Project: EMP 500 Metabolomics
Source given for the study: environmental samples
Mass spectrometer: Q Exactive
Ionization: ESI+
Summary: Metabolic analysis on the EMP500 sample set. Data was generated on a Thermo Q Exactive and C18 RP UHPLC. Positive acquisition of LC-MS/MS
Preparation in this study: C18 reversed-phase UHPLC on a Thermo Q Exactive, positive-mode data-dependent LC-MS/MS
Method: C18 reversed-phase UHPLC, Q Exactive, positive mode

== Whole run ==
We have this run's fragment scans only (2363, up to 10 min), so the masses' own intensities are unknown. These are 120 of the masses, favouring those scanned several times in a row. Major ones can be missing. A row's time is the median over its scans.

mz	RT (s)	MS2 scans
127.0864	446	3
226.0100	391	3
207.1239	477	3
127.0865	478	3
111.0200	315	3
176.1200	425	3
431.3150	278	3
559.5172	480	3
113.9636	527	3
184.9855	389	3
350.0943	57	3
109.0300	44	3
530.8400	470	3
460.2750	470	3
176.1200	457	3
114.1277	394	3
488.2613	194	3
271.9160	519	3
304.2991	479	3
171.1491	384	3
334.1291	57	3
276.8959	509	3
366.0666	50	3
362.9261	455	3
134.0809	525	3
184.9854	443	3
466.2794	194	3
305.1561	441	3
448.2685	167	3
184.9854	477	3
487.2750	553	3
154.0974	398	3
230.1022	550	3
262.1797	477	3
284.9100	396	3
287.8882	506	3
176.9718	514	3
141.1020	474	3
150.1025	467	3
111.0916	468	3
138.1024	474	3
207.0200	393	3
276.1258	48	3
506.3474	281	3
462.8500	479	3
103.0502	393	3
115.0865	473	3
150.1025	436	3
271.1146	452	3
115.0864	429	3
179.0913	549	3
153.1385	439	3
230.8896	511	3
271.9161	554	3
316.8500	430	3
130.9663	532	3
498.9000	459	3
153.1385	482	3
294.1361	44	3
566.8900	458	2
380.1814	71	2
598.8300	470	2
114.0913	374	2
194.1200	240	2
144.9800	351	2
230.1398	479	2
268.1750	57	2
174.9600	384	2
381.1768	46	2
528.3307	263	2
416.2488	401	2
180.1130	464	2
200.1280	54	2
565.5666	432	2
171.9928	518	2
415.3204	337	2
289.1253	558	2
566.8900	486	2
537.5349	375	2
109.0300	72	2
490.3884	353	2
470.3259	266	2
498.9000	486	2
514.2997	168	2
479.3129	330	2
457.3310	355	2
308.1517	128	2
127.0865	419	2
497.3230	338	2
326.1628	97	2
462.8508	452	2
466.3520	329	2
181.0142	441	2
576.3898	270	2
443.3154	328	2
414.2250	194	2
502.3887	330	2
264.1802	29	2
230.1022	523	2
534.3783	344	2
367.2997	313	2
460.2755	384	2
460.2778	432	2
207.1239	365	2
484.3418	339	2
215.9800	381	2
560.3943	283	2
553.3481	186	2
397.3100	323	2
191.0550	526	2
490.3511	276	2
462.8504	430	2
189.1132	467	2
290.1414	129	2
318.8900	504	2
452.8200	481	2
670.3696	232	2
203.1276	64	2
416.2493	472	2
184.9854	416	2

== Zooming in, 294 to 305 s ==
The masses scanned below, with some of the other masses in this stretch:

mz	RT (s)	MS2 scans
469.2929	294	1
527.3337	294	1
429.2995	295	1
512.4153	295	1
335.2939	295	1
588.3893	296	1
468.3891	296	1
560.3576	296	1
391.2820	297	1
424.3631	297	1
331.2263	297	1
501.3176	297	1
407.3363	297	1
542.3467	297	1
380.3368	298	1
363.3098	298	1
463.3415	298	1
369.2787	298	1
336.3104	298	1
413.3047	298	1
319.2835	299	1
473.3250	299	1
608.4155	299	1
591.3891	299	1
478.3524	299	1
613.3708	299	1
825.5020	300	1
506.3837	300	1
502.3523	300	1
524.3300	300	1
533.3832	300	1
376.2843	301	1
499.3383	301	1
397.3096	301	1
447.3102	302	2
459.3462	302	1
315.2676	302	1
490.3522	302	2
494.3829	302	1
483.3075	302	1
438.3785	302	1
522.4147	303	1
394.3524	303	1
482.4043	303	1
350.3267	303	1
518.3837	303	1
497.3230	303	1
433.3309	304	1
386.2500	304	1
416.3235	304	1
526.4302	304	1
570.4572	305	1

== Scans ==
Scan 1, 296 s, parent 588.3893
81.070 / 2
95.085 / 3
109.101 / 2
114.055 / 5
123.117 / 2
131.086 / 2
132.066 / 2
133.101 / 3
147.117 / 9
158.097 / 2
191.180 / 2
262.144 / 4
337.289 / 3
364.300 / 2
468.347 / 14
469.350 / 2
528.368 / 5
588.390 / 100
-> Ion C34H54NO7+, likely [M+H]+ of C34H53NO7; structure open. (p = 0.83).
Fragment ions:
  588.390 = precursor
  528.368 = C32H50NO5+
  468.347 = C30H46NO3+
  364.300 = C26H38N+
  337.289 = C25H37+
  262.144 = C15H20NO3+
  191.180 = C14H23+
  158.097 = C11H12N+
  147.117 = C11H15+
  133.101 = C10H13+
  132.066 = C5H10NO3+
  131.086 = C10H11+
  123.117 = C9H15+
  114.055 = C5H8NO2+
  109.101 = C8H13+
  95.085 = C7H11+
  81.070 = C6H9+

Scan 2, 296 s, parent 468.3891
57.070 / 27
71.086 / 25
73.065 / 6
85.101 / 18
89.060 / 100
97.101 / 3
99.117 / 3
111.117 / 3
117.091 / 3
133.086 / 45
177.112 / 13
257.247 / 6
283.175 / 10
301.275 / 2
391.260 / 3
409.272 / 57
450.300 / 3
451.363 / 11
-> Tentatively Hexaethylene glycol monododecyl ether, CCCCCCCCCCCCOCCOCCOCCOCCOCCOCCO or a related isomer (C24H50O7, [M+NH4]+). (p = 0.56).
Fragment ions:
  451.363 = C24H51O7+
  283.175 = C12H27O7+
  257.247 = C16H33O2+
  85.101 = C6H13+
  73.065 = C4H9O+
  71.086 = C5H11+
  57.070 = C4H9+

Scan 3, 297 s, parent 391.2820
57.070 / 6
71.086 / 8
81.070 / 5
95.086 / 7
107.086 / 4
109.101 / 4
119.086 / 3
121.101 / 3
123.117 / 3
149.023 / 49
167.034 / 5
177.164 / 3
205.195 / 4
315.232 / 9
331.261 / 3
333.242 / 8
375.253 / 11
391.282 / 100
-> Best ion formula, uncertain: C22H40NaO4+.

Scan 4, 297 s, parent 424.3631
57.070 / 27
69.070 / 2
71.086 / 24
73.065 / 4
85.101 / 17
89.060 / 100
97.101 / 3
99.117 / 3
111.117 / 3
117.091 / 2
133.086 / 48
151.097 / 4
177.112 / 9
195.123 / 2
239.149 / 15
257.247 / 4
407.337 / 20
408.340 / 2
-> Tentatively Laureth-5, CCCCCCCCCCCCOCCOCCOCCOCCOCCO or a related isomer (C22H46O6, [M+NH4]+). (p = 0.69).
Fragment ions:
  407.337 = C22H47O6+
  239.149 = C10H23O6+
  85.101 = C6H13+
  73.065 = C4H9O+
  71.086 = C5H11+
  57.070 = C4H9+

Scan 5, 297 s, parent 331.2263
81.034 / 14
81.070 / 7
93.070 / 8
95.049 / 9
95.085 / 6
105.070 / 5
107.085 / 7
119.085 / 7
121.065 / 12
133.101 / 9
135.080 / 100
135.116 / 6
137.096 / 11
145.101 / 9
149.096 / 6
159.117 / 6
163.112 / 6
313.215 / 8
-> The ion is C21H31O3+. (p = 1.00).
Fragment ions:
  313.215 = C21H29O2+
  163.112 = C11H15O+
  159.117 = C12H15+
  149.096 = C10H13O+
  145.101 = C11H13+
  137.096 = C9H13O+
  135.116 = C10H15+
  135.080 = C9H11O+
  133.101 = C10H13+
  121.065 = C8H9O+
  119.085 = C9H11+
  107.085 = C8H11+
  105.070 = C8H9+
  95.085 = C7H11+
  95.049 = C6H7O+
  93.070 = C7H9+
  81.070 = C6H9+
  81.034 = C5H5O+

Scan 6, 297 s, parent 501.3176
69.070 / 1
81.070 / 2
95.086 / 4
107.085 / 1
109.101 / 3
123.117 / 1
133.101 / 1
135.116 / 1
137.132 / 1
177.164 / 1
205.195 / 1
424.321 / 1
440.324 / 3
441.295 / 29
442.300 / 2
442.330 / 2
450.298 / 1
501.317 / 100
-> Ion C28H46NaO6+, likely [M+Na]+ of C28H46O6; structure open.

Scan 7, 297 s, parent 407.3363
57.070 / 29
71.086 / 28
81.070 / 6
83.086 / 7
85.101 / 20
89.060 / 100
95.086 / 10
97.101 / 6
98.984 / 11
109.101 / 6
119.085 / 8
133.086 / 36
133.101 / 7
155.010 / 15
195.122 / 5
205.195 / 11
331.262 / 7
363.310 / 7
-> Comes out with scan 4, and together they fit one molecule, C22H46O6, as [M+NH4]+ there and [M+H]+ here. Formula C22H46O6, ion [M+H]+. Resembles Laureth-5 (C(CCCCCCCCC)CCOCCOCCOCCOCCOCCO) but not peak for peak; possibly an isomer. Branching and double-bond position are not determined by this spectrum. (Organic oxygen compounds > Organooxygen compounds).
Fragment ions:
  195.122 = C8H19O5+
  97.101 = C7H13+
  85.101 = C6H13+
  83.086 = C6H11+
  71.086 = C5H11+
  57.070 = C4H9+

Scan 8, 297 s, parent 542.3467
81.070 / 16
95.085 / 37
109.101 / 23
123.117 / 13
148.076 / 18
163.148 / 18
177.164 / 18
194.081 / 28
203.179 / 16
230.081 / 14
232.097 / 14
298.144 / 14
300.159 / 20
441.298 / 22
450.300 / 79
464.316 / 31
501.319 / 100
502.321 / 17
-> The ion is C32H48NO6+. (p = 0.98).
Fragment ions:
  501.319 = C30H45O6+
  464.316 = C30H42NO3+
  450.300 = C29H40NO3+
  441.298 = C28H41O4+
  300.159 = C18H22NO3+
  298.144 = C18H20NO3+
  232.097 = C13H14NO3+
  230.081 = C13H12NO3+
  203.179 = C15H23+
  194.081 = C10H12NO3+
  177.164 = C13H21+
  163.148 = C12H19+
  148.076 = C9H10NO+
  123.117 = C9H15+
  109.101 = C8H13+
  95.085 = C7H11+
  81.070 = C6H9+

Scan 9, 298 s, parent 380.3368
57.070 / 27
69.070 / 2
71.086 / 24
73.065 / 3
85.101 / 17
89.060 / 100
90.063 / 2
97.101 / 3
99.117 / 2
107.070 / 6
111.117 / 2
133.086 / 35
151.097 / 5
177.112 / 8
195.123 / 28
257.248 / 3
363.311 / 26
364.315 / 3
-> [M+NH4]+ of C20H42O5; probably 3,6,9,12-Tetraoxatetracosan-1-ol, CCCCCCCCCCCCOCCOCCOCCOCCO or a near isomer. (p = 0.80). Class: Organooxygen compounds.
Fragment ions:
  363.311 = C20H43O5+
  195.123 = C8H19O5+
  151.097 = C6H15O4+
  107.070 = C4H11O3+
  85.101 = C6H13+
  71.086 = C5H11+
  57.070 = C4H9+

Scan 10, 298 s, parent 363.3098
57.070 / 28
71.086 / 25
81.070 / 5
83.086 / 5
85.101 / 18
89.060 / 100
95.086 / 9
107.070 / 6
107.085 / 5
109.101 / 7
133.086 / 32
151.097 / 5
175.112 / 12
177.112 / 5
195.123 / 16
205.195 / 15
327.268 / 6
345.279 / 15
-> Elutes with scan 9, and the two masses fit one molecule, C20H42O5, as [M+NH4]+ there and [M+H]+ here. [M+H]+ of C20H42O5. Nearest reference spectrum 3,6,9,12-Tetraoxatetracosan-1-ol, C(C)CCCCCCCCCCOCCOCCOCCOCCO; the fit is partial, so an isomer is as likely. Chain isomers are possible.
Fragment ions:
  195.123 = C8H19O5+
  151.097 = C6H15O4+
  107.070 = C4H11O3+
  85.101 = C6H13+
  83.086 = C6H11+
  71.086 = C5H11+
  57.070 = C4H9+

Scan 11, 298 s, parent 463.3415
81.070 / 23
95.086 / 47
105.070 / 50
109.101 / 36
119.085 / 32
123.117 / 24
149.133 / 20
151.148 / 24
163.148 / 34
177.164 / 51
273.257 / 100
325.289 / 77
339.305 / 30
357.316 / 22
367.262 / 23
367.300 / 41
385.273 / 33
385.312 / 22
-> The ion is C28H47O5+. (p = 0.96).
Fragment ions:
  385.273 = C25H37O3+
  367.300 = C26H39O+
  367.262 = C25H35O2+
  357.316 = C25H41O+
  339.305 = C25H39+
  325.289 = C24H37+
  273.257 = C20H33+
  177.164 = C13H21+
  163.148 = C12H19+
  151.148 = C11H19+
  149.133 = C11H17+
  123.117 = C9H15+
  119.085 = C9H11+
  109.101 = C8H13+
  105.070 = C8H9+
  95.086 = C7H11+
  81.070 = C6H9+

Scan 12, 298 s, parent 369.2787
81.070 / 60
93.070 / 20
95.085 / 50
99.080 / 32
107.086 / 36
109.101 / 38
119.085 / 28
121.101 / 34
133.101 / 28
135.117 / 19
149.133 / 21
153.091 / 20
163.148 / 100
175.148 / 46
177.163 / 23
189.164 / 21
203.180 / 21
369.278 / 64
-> The ion is C25H37O2+. (p = 1.00). Class: Prenol lipids.
Fragment ions:
  369.278 = precursor
  203.180 = C15H23+
  189.164 = C14H21+
  177.163 = C13H21+
  175.148 = C13H19+
  163.148 = C12H19+
  153.091 = C9H13O2+
  149.133 = C11H17+
  135.117 = C10H15+
  133.101 = C10H13+
  121.101 = C9H13+
  119.085 = C9H11+
  109.101 = C8H13+
  107.086 = C8H11+
  99.080 = C6H11O+
  95.085 = C7H11+
  93.070 = C7H9+
  81.070 = C6H9+

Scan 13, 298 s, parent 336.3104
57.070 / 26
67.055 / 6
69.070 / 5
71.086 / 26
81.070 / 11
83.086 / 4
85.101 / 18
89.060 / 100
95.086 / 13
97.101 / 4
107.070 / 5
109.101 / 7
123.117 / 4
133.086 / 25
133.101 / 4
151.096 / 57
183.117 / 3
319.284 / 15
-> [M+NH4]+ of C18H38O4; probably Triethylene Glycol Monododecyl Ether, CCCCCCCCCCCCOCCOCCOCCO or a near isomer. (p = 0.78). Class: Organooxygen compounds.
Fragment ions:
  319.284 = C18H39O4+
  151.096 = C6H15O4+
  133.101 = C10H13+
  123.117 = C9H15+
  109.101 = C8H13+
  107.070 = C4H11O3+
  95.086 = C7H11+
  85.101 = C6H13+
  81.070 = C6H9+
  71.086 = C5H11+
  69.070 = C5H9+
  67.055 = C5H7+
  57.070 = C4H9+

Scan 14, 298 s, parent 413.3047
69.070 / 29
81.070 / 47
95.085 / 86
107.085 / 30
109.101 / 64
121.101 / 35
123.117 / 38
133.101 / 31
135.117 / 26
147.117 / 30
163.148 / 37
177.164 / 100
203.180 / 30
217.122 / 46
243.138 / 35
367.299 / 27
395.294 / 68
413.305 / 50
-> The ion is C27H41O3+. (p = 1.00).
Fragment ions:
  413.305 = precursor
  395.294 = C27H39O2+
  367.299 = C26H39O+
  243.138 = C16H19O2+
  217.122 = C14H17O2+
  203.180 = C15H23+
  177.164 = C13H21+
  163.148 = C12H19+
  147.117 = C11H15+
  135.117 = C10H15+
  133.101 = C10H13+
  123.117 = C9H15+
  121.101 = C9H13+
  109.101 = C8H13+
  107.085 = C8H11+
  95.085 = C7H11+
  81.070 = C6H9+
  69.070 = C5H9+

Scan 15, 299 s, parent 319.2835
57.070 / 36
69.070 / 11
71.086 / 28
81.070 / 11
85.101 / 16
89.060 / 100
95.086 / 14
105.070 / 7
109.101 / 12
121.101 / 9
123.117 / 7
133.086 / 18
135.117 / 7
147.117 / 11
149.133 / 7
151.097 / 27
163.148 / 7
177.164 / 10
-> Appears at about the same time as scan 13, and the two masses fit one molecule, C18H38O4, as [M+NH4]+ there and [M+H]+ here. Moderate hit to Triethylene Glycol Monododecyl Ether, CCCCCCCCCCCCOCCOCCOCCO; C18H38O4 as [M+H]+. The formula is firmer than the structure. Chain, branch and double-bond positions are not determined.
Fragment ions:
  151.097 = C6H15O4+
  85.101 = C6H13+
  71.086 = C5H11+
  57.070 = C4H9+

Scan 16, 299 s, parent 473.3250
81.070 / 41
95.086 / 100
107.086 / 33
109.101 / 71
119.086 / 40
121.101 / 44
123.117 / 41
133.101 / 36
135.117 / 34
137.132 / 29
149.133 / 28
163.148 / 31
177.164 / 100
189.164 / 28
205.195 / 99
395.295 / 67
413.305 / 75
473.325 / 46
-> Best ion formula, uncertain: C29H45O5+. (p = 0.79).
Fragment ions:
  473.325 = precursor
  413.305 = C27H41O3+
  395.295 = C27H39O2+
  205.195 = C15H25+
  189.164 = C14H21+
  177.164 = C13H21+
  163.148 = C12H19+
  149.133 = C11H17+
  137.132 = C10H17+
  135.117 = C10H15+
  133.101 = C10H13+
  123.117 = C9H15+
  121.101 = C9H13+
  119.086 = C9H11+
  109.101 = C8H13+
  107.086 = C8H11+
  95.086 = C7H11+
  81.070 = C6H9+

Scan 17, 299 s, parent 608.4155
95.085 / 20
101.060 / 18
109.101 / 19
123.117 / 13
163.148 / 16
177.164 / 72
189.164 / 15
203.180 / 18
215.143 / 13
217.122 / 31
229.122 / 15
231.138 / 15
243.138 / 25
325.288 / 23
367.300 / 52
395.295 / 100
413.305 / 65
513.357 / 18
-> The ion is C34H58NO8+. (p = 1.00).
Fragment ions:
  513.357 = C32H49O5+
  413.305 = C27H41O3+
  367.300 = C26H39O+
  325.288 = C24H37+
  243.138 = C16H19O2+
  231.138 = C15H19O2+
  229.122 = C15H17O2+
  217.122 = C14H17O2+
  215.143 = C15H19O+
  203.180 = C15H23+
  189.164 = C14H21+
  177.164 = C13H21+
  163.148 = C12H19+
  123.117 = C9H15+
  109.101 = C8H13+
  101.060 = C5H9O2+
  95.085 = C7H11+

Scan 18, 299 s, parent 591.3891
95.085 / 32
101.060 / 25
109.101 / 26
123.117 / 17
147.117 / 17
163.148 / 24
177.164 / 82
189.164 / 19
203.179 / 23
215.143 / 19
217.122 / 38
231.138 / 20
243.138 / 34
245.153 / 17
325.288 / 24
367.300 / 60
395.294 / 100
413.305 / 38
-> Ion C34H55O8+, likely [M+H]+ of C34H54O8; structure open. (p = 0.98).
Fragment ions:
  413.305 = C27H41O3+
  395.294 = C27H39O2+
  367.300 = C26H39O+
  325.288 = C24H37+
  245.153 = C16H21O2+
  243.138 = C16H19O2+
  231.138 = C15H19O2+
  217.122 = C14H17O2+
  215.143 = C15H19O+
  203.179 = C15H23+
  189.164 = C14H21+
  177.164 = C13H21+
  163.148 = C12H19+
  147.117 = C11H15+
  123.117 = C9H15+
  109.101 = C8H13+
  101.060 = C5H9O2+
  95.085 = C7H11+

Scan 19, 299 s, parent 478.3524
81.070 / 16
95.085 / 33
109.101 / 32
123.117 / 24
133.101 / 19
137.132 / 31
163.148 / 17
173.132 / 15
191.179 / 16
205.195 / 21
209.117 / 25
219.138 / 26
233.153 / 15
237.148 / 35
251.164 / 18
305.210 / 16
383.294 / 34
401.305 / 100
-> The ion is C28H48NO5+. (p = 1.00).
Fragment ions:
  401.305 = C26H41O3+
  383.294 = C26H39O2+
  305.210 = C19H29O3+
  251.164 = C15H23O3+
  237.148 = C14H21O3+
  233.153 = C15H21O2+
  219.138 = C14H19O2+
  209.117 = C12H17O3+
  205.195 = C15H25+
  191.179 = C14H23+
  173.132 = C13H17+
  163.148 = C12H19+
  137.132 = C10H17+
  133.101 = C10H13+
  123.117 = C9H15+
  109.101 = C8H13+
  95.085 = C7H11+
  81.070 = C6H9+

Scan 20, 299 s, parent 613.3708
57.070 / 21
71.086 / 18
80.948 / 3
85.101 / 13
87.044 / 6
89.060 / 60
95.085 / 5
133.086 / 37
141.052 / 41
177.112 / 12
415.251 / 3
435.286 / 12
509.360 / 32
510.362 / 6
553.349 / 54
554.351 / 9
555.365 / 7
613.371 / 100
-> Comes out with scan 18, and together they fit one molecule, C34H54O8, as [M+H]+ there and [M+Na]+ here. The ion is then C34H54NaO8+.
Fragment ions:
  613.371 = precursor
  553.349 = C32H50NaO6+
  435.286 = C27H40NaO3+
  141.052 = C5H10NaO3+
  95.085 = C7H11+
  87.044 = C4H7O2+
  85.101 = C6H13+
  71.086 = C5H11+
  57.070 = C4H9+

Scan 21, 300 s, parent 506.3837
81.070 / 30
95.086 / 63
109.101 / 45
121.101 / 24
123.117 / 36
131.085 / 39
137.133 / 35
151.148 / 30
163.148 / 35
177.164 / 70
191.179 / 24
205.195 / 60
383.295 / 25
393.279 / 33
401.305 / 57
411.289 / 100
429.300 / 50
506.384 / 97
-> Ion C30H52NO5+, likely [M+NH4]+ of C30H48O5; structure open. (p = 0.91).
Fragment ions:
  506.384 = precursor
  429.300 = C27H41O4+
  411.289 = C27H39O3+
  401.305 = C26H41O3+
  393.279 = C27H37O2+
  205.195 = C15H25+
  191.179 = C14H23+
  177.164 = C13H21+
  163.148 = C12H19+
  151.148 = C11H19+
  137.133 = C10H17+
  131.085 = C10H11+
  123.117 = C9H15+
  121.101 = C9H13+
  109.101 = C8H13+
  95.086 = C7H11+
  81.070 = C6H9+

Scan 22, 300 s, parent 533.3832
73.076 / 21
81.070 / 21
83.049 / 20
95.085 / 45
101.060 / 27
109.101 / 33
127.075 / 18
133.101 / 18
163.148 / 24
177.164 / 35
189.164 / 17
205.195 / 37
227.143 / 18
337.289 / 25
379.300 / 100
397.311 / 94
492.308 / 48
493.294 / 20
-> The ion is C32H53O6+. (p = 0.99).
Fragment ions:
  397.311 = C27H41O2+
  337.289 = C25H37+
  227.143 = C16H19O+
  205.195 = C15H25+
  189.164 = C14H21+
  177.164 = C13H21+
  163.148 = C12H19+
  133.101 = C10H13+
  127.075 = C7H11O2+
  109.101 = C8H13+
  101.060 = C5H9O2+
  95.085 = C7H11+
  83.049 = C5H7O+
  81.070 = C6H9+

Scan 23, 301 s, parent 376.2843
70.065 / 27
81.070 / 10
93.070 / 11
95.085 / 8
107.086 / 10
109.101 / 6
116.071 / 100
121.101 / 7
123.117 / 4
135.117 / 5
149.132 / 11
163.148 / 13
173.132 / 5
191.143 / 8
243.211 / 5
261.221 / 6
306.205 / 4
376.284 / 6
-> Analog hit: FA 18:3 amide of norvaline | [M+H]+ | delta -2.0157 | -H2. So [M+H]+ of C23H37NO3. Probably two fewer hydrogens (one more ring or double bond); the site is not known. The formula is firmer than the structure.
Fragment ions:
  376.284 = precursor
  261.221 = C18H29O+
  243.211 = C18H27+
  173.132 = C13H17+
  163.148 = C12H19+
  149.132 = C11H17+
  135.117 = C10H15+
  123.117 = C9H15+
  121.101 = C9H13+
  116.071 = C5H10NO2+
  109.101 = C8H13+
  107.086 = C8H11+
  95.085 = C7H11+
  93.070 = C7H9+
  81.070 = C6H9+
  70.065 = C4H8N+

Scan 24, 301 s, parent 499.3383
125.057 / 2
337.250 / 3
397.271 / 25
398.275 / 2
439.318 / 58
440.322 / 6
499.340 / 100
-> Ion C29H48NaO5+, likely [M+Na]+ of C29H48O5; structure open. (p = 0.99).
Fragment ions:
  499.340 = precursor
  439.318 = C27H44NaO3+
  397.271 = C24H38NaO3+
  337.250 = C22H34NaO+

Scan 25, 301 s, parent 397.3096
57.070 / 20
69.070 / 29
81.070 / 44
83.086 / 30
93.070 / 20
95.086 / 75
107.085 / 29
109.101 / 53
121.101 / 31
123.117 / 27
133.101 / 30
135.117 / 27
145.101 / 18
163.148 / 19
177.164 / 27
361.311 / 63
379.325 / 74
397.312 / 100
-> Best ion formula, uncertain: C27H41O2+. (p = 0.84).
Fragment ions:
  397.312 = precursor
  177.164 = C13H21+
  163.148 = C12H19+
  145.101 = C11H13+
  135.117 = C10H15+
  133.101 = C10H13+
  123.117 = C9H15+
  121.101 = C9H13+
  109.101 = C8H13+
  107.085 = C8H11+
  95.086 = C7H11+
  93.070 = C7H9+
  83.086 = C6H11+
  81.070 = C6H9+
  69.070 = C5H9+
  57.070 = C4H9+

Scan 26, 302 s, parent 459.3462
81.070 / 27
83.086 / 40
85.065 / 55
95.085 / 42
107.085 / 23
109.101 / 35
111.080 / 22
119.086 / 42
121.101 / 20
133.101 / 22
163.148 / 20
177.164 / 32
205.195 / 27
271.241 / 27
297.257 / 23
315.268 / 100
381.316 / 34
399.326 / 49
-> The ion is C29H47O4+. (p = 0.99).
Fragment ions:
  399.326 = C27H43O2+
  381.316 = C27H41O+
  315.268 = C22H35O+
  297.257 = C22H33+
  271.241 = C20H31+
  205.195 = C15H25+
  177.164 = C13H21+
  163.148 = C12H19+
  133.101 = C10H13+
  121.101 = C9H13+
  119.086 = C9H11+
  111.080 = C7H11O+
  109.101 = C8H13+
  107.085 = C8H11+
  95.085 = C7H11+
  85.065 = C5H9O+
  83.086 = C6H11+
  81.070 = C6H9+

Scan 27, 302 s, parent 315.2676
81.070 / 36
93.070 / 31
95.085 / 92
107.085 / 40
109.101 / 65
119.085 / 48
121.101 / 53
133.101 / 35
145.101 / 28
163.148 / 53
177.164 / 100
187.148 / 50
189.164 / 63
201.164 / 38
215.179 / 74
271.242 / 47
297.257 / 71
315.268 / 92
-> The ion is C22H35O+. (p = 1.00). Class: Steroids and steroid derivatives.
Fragment ions:
  315.268 = precursor
  297.257 = C22H33+
  271.242 = C20H31+
  215.179 = C16H23+
  201.164 = C15H21+
  189.164 = C14H21+
  187.148 = C14H19+
  177.164 = C13H21+
  163.148 = C12H19+
  145.101 = C11H13+
  133.101 = C10H13+
  121.101 = C9H13+
  119.085 = C9H11+
  109.101 = C8H13+
  107.085 = C8H11+
  95.085 = C7H11+
  93.070 = C7H9+
  81.070 = C6H9+

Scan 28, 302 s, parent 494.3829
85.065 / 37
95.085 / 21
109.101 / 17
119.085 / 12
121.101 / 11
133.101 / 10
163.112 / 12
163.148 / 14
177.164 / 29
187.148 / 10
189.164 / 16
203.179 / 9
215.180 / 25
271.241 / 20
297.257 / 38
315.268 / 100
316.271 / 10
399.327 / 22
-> Appears at about the same time as scan 24, and the two masses fit one molecule, C29H48O5, as [M+Na]+ there and [M+NH4]+ here. So this ion is probably C29H52NO5+.
Fragment ions:
  399.327 = C27H43O2+
  315.268 = C22H35O+
  271.241 = C20H31+
  215.180 = C16H23+
  203.179 = C15H23+
  189.164 = C14H21+
  187.148 = C14H19+
  177.164 = C13H21+
  163.148 = C12H19+
  163.112 = C11H15O+
  133.101 = C10H13+
  121.101 = C9H13+
  119.085 = C9H11+
  109.101 = C8H13+
  95.085 = C7H11+
  85.065 = C5H9O+

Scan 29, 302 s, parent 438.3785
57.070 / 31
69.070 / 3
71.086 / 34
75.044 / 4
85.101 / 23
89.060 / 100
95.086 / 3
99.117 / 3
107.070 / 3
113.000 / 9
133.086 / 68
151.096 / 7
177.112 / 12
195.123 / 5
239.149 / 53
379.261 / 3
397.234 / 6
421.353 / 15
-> Ion C23H52NO6+, likely [M+NH4]+ of C23H48O6; structure open. (p = 0.98). Class: Organooxygen compounds.
Fragment ions:
  421.353 = C23H49O6+
  239.149 = C10H23O6+
  195.123 = C8H19O5+
  151.096 = C6H15O4+
  85.101 = C6H13+
  75.044 = C3H7O2+
  71.086 = C5H11+
  57.070 = C4H9+

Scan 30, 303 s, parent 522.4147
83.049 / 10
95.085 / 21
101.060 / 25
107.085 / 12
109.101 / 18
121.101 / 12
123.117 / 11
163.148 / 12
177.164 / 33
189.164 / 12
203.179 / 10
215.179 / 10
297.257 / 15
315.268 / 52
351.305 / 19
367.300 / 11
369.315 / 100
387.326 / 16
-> Ion C31H56NO5+, likely [M+NH4]+ of C31H52O5; structure open. (p = 0.96).
Fragment ions:
  387.326 = C26H43O2+
  315.268 = C22H35O+
  215.179 = C16H23+
  203.179 = C15H23+
  189.164 = C14H21+
  177.164 = C13H21+
  163.148 = C12H19+
  123.117 = C9H15+
  121.101 = C9H13+
  109.101 = C8H13+
  107.085 = C8H11+
  101.060 = C5H9O2+
  95.085 = C7H11+
  83.049 = C5H7O+

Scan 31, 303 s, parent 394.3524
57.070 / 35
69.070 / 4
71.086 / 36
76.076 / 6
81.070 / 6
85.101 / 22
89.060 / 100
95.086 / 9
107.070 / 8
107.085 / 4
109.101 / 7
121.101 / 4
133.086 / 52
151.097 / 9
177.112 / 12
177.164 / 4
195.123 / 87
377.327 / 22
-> Ion C21H48NO5+, likely [M+NH4]+ of C21H44O5; structure open. (p = 0.97).
Fragment ions:
  377.327 = C21H45O5+
  195.123 = C8H19O5+
  177.164 = C13H21+
  151.097 = C6H15O4+
  121.101 = C9H13+
  109.101 = C8H13+
  107.085 = C8H11+
  107.070 = C4H11O3+
  95.086 = C7H11+
  85.101 = C6H13+
  81.070 = C6H9+
  71.086 = C5H11+
  57.070 = C4H9+

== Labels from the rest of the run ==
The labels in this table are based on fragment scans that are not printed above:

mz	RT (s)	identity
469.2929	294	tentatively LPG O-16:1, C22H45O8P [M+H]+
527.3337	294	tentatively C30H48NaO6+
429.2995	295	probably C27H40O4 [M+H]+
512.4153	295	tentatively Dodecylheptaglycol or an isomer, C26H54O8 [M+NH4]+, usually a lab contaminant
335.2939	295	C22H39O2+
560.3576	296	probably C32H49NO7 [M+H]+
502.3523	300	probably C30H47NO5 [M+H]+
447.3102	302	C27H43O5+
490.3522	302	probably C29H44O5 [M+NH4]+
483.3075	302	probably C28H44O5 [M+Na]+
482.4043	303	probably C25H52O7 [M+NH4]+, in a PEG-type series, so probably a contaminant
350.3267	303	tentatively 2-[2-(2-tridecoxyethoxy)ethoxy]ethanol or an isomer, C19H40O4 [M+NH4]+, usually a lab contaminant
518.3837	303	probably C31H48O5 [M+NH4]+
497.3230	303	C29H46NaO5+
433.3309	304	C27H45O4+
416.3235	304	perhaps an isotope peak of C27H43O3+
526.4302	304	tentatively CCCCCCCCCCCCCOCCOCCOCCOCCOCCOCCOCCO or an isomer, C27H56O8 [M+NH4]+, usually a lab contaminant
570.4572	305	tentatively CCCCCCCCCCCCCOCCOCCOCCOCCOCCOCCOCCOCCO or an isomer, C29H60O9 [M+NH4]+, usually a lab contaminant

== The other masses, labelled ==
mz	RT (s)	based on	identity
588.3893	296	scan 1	probably C34H53NO7 [M+H]+
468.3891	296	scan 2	tentatively Hexaethylene glycol monododecyl ether or an isomer, C24H50O7 [M+NH4]+, usually a lab contaminant
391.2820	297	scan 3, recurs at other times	tentatively C22H40NaO4+ (perhaps background, or a peak's tail)
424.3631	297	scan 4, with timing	probably [M+NH4]+ of the molecule that gives 407.3363 (tentatively Laureth-5 or an isomer), usually a lab contaminant
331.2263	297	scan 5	C21H31O3+
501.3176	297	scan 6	probably C28H46O6 [M+Na]+
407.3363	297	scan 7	tentatively Laureth-5 or an isomer, C22H46O6 [M+H]+, usually a lab contaminant
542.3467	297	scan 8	C32H48NO6+
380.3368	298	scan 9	likely 3,6,9,12-Tetraoxatetracosan-1-ol or an isomer, C20H42O5 [M+NH4]+, usually a lab contaminant
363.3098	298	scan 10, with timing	probably [M+H]+ of the molecule that gives 380.3368 (likely 3,6,9,12-Tetraoxatetracosan-1-ol or an isomer), usually a lab contaminant
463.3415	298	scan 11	C28H47O5+
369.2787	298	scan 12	C25H37O2+
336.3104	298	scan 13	likely Triethylene Glycol Monododecyl Ether or an isomer, C18H38O4 [M+NH4]+, usually a lab contaminant
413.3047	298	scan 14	C27H41O3+
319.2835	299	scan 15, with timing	probably [M+H]+ of the molecule that gives 336.3104 (likely Triethylene Glycol Monododecyl Ether or an isomer), usually a lab contaminant
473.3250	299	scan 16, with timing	probably [M+H]+ of the molecule that gives 490.3522 (C29H44O5)
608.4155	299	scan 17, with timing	probably [M+NH4]+ of the molecule that gives 591.3891 (C34H54O8)
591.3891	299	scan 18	probably C34H54O8 [M+H]+
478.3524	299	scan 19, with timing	probably [M+NH4]+ of the molecule that gives 483.3075 (C28H44O5)
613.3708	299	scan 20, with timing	probably [M+Na]+ of the molecule that gives 591.3891 (C34H54O8)
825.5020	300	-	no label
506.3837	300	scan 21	probably C30H48O5 [M+NH4]+
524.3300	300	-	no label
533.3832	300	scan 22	C32H53O6+
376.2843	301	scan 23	probably C23H37NO3 [M+H]+
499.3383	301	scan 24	probably C29H48O5 [M+Na]+
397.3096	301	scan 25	tentatively C27H41O2+
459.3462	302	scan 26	C29H47O4+
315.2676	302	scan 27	C22H35O+
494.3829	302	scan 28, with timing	probably [M+NH4]+ of the molecule that gives 499.3383 (C29H48O5)
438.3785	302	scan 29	probably C23H48O6 [M+NH4]+, in a PEG-type series, so probably a contaminant
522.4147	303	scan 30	probably C31H52O5 [M+NH4]+
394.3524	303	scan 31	probably C21H44O5 [M+NH4]+, in a PEG-type series, so probably a contaminant
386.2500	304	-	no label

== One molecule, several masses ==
- At 297 s, 2 masses probably come from one molecule, tentatively Laureth-5 or an isomer (C22H46O6), usually a lab contaminant: 407.3363 [M+H]+ and 424.3631 [M+NH4]+.
- At 298 s, 2 masses probably come from one molecule, likely 3,6,9,12-Tetraoxatetracosan-1-ol or an isomer (C20H42O5), usually a lab contaminant: 380.3368 [M+NH4]+ and 363.3098 [M+H]+.
- At 298 s, 2 masses probably come from one molecule, likely Triethylene Glycol Monododecyl Ether or an isomer (C18H38O4), usually a lab contaminant: 336.3104 [M+NH4]+ and 319.2835 [M+H]+.
- At 299 s, 3 masses probably come from one molecule, C34H54O8: 591.3891 [M+H]+, 613.3708 [M+Na]+ and 608.4155 [M+NH4]+.
- At 301 s, 2 masses probably come from one molecule, C29H48O5: 499.3383 [M+Na]+ and 494.3829 [M+NH4]+.
- At 302 s, 2 masses probably come from one molecule, C29H44O5: 490.3522 [M+NH4]+ and 473.3250 [M+H]+.
- At 302 s, 2 masses probably come from one molecule, C28H44O5: 483.3075 [M+Na]+ and 478.3524 [M+NH4]+.